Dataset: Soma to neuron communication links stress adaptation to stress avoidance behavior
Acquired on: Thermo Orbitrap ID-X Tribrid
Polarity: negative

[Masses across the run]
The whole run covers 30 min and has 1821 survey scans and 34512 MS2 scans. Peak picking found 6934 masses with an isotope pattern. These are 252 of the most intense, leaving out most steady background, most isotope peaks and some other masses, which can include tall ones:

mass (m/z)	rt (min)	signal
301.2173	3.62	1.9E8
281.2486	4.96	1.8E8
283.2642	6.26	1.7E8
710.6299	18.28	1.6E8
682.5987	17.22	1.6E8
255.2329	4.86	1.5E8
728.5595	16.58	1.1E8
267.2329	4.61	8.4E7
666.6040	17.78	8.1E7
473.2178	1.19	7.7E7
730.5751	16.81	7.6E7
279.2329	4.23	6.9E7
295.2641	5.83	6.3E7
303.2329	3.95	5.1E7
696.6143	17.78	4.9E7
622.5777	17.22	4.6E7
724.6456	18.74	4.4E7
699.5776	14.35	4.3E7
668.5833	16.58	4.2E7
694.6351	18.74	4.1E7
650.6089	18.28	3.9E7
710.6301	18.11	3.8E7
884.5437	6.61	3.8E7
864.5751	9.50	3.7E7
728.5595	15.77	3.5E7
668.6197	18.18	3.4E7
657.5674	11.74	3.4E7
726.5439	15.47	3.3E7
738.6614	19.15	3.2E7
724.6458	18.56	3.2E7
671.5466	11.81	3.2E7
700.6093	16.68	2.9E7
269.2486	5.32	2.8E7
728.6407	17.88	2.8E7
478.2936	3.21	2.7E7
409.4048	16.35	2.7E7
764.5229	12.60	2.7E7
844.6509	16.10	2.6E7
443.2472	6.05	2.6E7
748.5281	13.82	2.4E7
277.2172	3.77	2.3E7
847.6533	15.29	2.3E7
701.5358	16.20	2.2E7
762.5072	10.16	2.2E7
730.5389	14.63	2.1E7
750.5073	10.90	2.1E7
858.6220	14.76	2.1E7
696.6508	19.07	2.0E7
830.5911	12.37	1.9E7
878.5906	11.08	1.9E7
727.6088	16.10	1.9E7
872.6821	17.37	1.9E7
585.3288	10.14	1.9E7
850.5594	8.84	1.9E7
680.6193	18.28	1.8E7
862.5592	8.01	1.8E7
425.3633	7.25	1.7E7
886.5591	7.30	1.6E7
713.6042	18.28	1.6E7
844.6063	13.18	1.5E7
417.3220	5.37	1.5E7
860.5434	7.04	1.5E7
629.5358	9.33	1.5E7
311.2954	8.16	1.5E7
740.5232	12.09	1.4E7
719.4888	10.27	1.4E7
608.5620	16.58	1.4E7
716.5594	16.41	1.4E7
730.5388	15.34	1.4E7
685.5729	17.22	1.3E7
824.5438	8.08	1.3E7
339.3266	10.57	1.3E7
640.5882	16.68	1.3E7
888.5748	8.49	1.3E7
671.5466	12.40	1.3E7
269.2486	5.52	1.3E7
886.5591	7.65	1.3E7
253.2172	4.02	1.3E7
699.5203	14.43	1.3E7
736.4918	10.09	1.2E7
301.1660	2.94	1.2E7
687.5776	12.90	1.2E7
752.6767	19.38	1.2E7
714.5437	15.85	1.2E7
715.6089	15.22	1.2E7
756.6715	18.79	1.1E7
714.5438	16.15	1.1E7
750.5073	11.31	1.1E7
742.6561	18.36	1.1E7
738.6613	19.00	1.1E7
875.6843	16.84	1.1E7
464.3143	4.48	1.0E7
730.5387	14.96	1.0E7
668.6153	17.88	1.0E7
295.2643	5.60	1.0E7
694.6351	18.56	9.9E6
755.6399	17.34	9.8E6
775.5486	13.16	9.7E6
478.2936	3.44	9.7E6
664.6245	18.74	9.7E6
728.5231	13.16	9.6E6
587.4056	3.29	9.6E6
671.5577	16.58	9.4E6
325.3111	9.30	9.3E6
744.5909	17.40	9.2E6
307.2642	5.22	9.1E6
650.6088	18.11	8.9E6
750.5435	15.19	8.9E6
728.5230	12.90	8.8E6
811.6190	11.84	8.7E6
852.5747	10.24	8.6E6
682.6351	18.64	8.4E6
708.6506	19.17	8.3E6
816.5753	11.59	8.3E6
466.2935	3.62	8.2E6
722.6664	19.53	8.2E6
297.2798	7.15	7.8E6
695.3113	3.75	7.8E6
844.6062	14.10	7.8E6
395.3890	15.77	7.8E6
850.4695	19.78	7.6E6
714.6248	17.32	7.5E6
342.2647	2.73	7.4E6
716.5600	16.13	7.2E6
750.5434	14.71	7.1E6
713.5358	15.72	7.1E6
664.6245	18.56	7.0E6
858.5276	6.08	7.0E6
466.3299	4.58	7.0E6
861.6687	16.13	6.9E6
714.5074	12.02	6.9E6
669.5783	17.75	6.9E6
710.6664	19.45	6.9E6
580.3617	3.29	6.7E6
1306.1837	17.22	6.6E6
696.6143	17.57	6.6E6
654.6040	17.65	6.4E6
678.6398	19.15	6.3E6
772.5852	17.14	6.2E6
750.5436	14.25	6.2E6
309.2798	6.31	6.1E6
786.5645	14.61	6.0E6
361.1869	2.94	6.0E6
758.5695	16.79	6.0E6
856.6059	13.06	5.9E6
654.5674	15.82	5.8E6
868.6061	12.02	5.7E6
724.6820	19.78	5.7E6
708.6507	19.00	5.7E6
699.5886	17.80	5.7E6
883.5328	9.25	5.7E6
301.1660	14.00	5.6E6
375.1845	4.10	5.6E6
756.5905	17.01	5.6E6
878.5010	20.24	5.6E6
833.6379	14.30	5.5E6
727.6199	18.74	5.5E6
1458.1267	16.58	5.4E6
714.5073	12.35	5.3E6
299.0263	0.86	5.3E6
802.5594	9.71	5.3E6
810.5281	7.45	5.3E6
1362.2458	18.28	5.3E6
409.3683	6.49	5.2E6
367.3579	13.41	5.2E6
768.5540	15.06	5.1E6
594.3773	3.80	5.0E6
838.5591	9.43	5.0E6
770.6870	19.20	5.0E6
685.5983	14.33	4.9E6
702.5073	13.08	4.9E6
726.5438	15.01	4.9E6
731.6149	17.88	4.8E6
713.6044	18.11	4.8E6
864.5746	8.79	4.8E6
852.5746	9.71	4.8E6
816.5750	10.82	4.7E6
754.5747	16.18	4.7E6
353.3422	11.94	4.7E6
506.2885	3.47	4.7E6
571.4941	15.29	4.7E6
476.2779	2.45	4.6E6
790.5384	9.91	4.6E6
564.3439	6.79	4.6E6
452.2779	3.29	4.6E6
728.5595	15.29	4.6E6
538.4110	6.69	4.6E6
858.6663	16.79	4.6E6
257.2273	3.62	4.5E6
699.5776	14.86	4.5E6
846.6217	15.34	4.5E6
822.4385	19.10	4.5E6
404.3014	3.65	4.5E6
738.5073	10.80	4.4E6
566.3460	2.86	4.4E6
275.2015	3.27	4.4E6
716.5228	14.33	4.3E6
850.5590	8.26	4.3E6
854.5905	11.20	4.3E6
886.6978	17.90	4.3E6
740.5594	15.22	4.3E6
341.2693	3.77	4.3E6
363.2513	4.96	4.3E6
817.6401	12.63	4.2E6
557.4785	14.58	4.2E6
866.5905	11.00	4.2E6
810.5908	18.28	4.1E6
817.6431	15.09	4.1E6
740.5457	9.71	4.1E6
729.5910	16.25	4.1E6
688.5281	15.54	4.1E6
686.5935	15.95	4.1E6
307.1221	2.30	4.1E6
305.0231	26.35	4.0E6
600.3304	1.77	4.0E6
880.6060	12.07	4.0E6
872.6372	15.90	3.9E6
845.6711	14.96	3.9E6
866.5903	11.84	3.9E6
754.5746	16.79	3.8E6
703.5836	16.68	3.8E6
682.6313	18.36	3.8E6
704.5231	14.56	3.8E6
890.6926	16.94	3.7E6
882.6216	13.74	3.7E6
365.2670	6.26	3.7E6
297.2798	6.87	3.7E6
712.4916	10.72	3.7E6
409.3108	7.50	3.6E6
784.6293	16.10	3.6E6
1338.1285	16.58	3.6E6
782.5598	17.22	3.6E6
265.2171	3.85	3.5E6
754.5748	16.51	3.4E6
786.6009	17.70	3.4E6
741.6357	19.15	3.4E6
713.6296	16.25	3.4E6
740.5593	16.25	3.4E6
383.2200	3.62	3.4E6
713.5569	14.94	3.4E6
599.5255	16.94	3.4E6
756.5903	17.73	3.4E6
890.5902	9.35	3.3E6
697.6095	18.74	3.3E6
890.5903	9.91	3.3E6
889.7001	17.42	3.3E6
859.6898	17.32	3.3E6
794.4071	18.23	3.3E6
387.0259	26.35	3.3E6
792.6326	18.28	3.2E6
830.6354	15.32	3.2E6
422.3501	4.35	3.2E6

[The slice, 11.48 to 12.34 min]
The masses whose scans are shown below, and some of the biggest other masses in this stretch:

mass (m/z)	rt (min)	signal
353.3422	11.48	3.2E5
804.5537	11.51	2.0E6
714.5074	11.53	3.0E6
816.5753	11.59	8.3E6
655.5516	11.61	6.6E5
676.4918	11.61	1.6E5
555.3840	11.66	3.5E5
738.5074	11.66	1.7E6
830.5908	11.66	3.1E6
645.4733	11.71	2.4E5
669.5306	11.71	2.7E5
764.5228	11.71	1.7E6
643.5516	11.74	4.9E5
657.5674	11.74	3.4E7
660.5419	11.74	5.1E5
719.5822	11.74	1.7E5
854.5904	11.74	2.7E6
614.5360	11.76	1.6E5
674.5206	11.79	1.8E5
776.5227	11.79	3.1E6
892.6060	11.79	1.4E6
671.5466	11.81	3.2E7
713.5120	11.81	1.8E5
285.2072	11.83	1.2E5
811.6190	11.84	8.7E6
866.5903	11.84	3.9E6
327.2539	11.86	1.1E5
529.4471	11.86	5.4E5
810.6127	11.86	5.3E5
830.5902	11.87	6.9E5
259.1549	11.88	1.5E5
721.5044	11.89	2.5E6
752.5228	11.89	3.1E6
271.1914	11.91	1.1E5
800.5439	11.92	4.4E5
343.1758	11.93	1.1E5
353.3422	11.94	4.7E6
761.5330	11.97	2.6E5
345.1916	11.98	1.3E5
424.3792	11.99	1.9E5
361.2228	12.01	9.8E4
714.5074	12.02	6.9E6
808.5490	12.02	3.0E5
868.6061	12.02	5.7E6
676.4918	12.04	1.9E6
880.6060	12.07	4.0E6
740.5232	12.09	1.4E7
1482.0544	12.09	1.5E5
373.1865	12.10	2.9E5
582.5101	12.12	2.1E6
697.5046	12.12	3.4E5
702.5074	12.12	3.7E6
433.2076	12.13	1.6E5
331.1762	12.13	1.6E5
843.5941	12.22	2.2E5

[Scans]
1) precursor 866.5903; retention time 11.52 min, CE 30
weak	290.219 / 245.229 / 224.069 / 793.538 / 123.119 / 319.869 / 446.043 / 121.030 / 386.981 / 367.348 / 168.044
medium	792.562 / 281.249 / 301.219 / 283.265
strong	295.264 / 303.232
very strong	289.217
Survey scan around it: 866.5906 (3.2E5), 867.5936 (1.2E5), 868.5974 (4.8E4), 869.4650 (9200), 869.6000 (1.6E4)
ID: Peaks explained: 303.232 C20H31O2-, 295.264 C19H35O2-, 289.217 C19H29O2-, 281.249 C18H33O2-. The ion is C48H85NO10P-. Likely class: Glycerophospholipids.

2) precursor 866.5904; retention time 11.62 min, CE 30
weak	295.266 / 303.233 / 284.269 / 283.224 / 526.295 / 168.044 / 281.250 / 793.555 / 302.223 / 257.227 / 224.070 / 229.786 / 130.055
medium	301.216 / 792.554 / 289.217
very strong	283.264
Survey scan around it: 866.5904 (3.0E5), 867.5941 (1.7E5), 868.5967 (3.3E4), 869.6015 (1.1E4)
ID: Fragments: 792.554 C45H79NO8P-, 301.216 C20H29O2-, 289.217 C19H29O2-, 283.264 C18H35O2-. Level 3: PC 38:5 | C46H82NO8P | [M+CH3COO]-.

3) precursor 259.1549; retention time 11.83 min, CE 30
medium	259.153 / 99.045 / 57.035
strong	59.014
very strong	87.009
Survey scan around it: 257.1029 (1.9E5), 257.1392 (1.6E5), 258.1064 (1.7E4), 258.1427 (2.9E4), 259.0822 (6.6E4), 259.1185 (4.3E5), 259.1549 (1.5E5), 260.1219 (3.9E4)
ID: The ion is C13H23O5-.

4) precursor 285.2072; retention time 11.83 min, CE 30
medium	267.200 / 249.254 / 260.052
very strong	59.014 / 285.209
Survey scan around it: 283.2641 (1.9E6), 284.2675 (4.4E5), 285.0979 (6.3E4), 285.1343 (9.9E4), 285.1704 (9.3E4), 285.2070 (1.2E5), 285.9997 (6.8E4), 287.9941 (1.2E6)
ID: The ion is C16H29O4-.

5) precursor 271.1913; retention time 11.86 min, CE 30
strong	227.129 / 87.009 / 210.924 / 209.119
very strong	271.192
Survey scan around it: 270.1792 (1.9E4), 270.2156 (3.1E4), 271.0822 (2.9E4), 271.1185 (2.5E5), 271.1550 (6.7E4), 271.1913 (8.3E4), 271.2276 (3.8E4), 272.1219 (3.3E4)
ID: Fragment formulas: 227.129 C12H19O4-, 209.119 C12H17O3-, 87.009 C3H3O3-. The ion is C15H27O4-.

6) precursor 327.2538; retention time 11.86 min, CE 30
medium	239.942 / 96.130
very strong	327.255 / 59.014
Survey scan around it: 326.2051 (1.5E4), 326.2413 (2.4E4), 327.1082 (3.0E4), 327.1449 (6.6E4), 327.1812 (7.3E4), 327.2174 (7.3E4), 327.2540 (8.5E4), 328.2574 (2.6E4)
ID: The ion is C19H35O4-.

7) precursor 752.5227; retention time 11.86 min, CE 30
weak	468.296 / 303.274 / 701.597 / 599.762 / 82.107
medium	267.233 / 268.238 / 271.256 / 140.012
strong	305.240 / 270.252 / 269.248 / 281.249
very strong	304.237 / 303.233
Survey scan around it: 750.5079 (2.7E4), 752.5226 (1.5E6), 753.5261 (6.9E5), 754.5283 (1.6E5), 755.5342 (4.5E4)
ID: phosphatidylethanolamine; PE 17:0_20:4; C42H76NO8P; [M-H]-. Chain lengths come from the fragments; sn-positions and double-bond positions are open.

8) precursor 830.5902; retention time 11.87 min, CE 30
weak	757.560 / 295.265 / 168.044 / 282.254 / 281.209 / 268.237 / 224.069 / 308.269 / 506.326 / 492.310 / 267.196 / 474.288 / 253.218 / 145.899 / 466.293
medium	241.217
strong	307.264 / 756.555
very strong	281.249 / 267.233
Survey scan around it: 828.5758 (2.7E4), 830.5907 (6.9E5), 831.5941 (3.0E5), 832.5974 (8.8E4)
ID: Lipid: PC 17:1_18:1 (C43H82NO8P, [M+CH3COO]-).

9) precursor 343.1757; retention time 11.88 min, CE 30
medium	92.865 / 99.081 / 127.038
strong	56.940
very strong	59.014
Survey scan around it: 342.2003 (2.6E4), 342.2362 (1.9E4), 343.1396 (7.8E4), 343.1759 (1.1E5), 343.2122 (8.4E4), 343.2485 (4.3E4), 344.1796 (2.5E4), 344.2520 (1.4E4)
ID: Peaks explained: 99.081 C6H11O-, 59.014 C2H3O2-. The ion is C17H27O7-.

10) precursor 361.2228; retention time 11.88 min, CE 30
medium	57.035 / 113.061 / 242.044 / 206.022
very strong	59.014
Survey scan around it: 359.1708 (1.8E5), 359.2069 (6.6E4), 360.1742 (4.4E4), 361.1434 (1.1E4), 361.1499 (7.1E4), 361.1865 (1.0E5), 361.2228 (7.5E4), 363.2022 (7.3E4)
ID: The ion is C18H33O7-.

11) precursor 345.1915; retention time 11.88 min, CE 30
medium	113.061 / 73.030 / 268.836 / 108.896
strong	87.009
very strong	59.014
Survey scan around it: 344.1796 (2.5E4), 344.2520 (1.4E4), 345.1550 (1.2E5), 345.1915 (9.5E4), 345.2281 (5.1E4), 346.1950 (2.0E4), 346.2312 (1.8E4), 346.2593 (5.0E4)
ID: The ion is C17H29O7-.

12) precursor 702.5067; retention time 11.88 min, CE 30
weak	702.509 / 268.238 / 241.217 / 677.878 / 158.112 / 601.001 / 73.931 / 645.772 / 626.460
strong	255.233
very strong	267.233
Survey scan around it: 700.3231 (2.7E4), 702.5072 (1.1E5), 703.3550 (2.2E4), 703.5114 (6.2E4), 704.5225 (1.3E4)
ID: C38H73NO8P-; most likely C38H74NO8P as [M-H]-. No structure assigned. Likely class: Glycerophospholipids.

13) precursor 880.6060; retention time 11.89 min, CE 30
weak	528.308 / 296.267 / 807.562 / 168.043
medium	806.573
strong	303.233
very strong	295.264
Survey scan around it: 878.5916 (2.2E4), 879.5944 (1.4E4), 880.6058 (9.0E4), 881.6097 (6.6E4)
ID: Peaks explained: 528.308 C27H47NO7P-, 303.233 C20H31O2-, 295.264 C19H35O2-. Fragments are those of a phosphatidylcholine. Mass fits PC 19:1_20:4, C47H84NO8P, as [M+CH3COO]-.

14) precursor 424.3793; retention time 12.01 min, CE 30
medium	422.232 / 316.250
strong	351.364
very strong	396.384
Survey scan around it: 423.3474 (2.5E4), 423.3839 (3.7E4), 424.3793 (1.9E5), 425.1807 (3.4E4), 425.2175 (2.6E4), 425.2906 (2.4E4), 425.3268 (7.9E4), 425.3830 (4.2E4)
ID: The ion is C26H50NO3-.

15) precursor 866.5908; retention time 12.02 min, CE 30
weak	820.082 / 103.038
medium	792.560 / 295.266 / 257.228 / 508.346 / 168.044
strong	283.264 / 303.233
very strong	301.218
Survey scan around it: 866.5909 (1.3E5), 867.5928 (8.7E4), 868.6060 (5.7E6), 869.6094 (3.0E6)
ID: C48H85NO10P-; most likely C46H82NO8P as [M+CH3COO]-. No structure assigned. Likely class: Glycerophospholipids.

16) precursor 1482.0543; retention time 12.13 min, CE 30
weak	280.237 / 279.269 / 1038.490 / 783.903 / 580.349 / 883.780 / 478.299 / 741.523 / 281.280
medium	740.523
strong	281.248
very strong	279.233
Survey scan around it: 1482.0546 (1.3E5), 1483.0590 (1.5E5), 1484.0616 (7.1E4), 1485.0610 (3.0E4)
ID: The ion is C82H151N2O16P2-. Likely class: Glycerophospholipids. Another ion of the same compound would help confirm this.

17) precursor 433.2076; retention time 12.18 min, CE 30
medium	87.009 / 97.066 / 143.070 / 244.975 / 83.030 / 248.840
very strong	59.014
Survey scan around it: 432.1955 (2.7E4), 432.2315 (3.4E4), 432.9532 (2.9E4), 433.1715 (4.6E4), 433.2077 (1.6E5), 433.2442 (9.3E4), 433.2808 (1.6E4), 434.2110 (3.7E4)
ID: The ion is C20H33O10-.

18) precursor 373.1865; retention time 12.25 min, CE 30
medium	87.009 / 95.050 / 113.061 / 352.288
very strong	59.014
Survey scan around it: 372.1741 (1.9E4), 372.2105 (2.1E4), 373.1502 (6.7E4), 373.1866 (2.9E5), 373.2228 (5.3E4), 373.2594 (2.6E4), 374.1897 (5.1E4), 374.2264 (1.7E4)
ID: The ion is C18H29O8-.

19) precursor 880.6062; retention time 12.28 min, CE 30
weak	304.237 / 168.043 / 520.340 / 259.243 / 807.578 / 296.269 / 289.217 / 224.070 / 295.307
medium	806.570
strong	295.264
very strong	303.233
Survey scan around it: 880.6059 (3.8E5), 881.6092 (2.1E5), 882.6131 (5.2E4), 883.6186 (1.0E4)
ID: The fragments point to phosphatidylcholine: PC 19:1_20:4, C47H84NO8P, [M+CH3COO]-.

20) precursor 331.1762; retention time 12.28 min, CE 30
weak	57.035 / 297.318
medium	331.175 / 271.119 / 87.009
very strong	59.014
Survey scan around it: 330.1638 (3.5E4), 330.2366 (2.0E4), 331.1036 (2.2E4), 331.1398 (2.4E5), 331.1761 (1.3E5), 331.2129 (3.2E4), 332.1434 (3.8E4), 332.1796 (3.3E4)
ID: The ion is C16H27O7-.

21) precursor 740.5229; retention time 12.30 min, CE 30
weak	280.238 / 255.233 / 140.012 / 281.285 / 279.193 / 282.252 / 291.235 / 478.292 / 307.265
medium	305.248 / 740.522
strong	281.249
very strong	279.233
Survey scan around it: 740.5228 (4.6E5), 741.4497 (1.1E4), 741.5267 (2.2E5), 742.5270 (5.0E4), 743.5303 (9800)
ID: [M-H]- of PE 18:1_18:2, C41H76NO8P (rule-based lipid annotation).

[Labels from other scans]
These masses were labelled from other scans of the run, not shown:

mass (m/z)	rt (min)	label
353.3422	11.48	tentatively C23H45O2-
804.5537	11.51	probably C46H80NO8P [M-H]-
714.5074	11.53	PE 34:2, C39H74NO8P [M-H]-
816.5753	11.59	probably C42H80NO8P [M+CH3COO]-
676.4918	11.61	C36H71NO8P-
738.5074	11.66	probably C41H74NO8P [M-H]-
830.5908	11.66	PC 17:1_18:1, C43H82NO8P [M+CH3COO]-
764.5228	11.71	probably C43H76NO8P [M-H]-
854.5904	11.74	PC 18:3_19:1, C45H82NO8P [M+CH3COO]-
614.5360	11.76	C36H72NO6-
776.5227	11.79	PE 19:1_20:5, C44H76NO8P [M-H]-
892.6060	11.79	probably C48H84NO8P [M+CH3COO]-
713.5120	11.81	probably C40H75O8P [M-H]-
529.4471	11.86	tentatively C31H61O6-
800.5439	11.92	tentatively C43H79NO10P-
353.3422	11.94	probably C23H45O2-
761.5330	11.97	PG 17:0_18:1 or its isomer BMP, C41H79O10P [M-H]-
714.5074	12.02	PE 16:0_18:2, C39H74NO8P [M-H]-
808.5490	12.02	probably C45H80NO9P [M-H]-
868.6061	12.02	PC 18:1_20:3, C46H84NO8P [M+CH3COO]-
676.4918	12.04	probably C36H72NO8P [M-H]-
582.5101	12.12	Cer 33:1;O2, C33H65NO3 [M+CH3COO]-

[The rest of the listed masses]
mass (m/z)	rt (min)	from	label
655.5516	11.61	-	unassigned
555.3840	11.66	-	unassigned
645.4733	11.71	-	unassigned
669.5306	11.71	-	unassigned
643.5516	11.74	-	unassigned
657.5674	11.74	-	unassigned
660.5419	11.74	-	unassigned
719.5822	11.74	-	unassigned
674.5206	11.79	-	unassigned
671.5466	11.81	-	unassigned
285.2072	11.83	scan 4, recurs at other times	C16H29O4- (perhaps background, or a peak's tail)
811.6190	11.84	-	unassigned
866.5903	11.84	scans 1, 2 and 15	PC 38:5, C46H82NO8P [M+CH3COO]-
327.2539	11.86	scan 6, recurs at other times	C19H35O4- (perhaps background, or a peak's tail)
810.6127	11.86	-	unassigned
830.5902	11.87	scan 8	PC 17:1_18:1, C43H82NO8P [M+CH3COO]-
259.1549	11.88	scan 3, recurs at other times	C13H23O5- (perhaps background, or a peak's tail)
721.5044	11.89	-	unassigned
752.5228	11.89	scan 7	PE 17:0_20:4, C42H76NO8P [M-H]-
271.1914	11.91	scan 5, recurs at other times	C15H27O4- (perhaps background, or a peak's tail)
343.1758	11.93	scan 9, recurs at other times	C17H27O7- (perhaps background, or a peak's tail)
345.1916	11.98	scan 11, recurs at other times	C17H29O7- (perhaps background, or a peak's tail)
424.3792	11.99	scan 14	C26H50NO3-
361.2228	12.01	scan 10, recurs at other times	C18H33O7- (perhaps background, or a peak's tail)
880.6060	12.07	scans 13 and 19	PC 19:1_20:4, C47H84NO8P [M+CH3COO]-
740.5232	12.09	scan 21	PE 18:1_18:2, C41H76NO8P [M-H]-
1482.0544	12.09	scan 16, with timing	probably [2M-H]- of the molecule that gives 740.5232 (PE 18:1_18:2)
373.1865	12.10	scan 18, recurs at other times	C18H29O8- (perhaps background, or a peak's tail)
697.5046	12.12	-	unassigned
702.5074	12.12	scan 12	probably C38H74NO8P [M-H]-
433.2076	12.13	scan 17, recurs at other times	C20H33O10- (perhaps background, or a peak's tail)
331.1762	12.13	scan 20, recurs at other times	C16H27O7- (perhaps background, or a peak's tail)
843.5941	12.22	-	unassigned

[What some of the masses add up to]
- At 12.09 min, 2 masses probably come from one molecule, PE 18:1_18:2 (C41H76NO8P): 740.5232 [M-H]- and 1482.0544 [2M-H]-.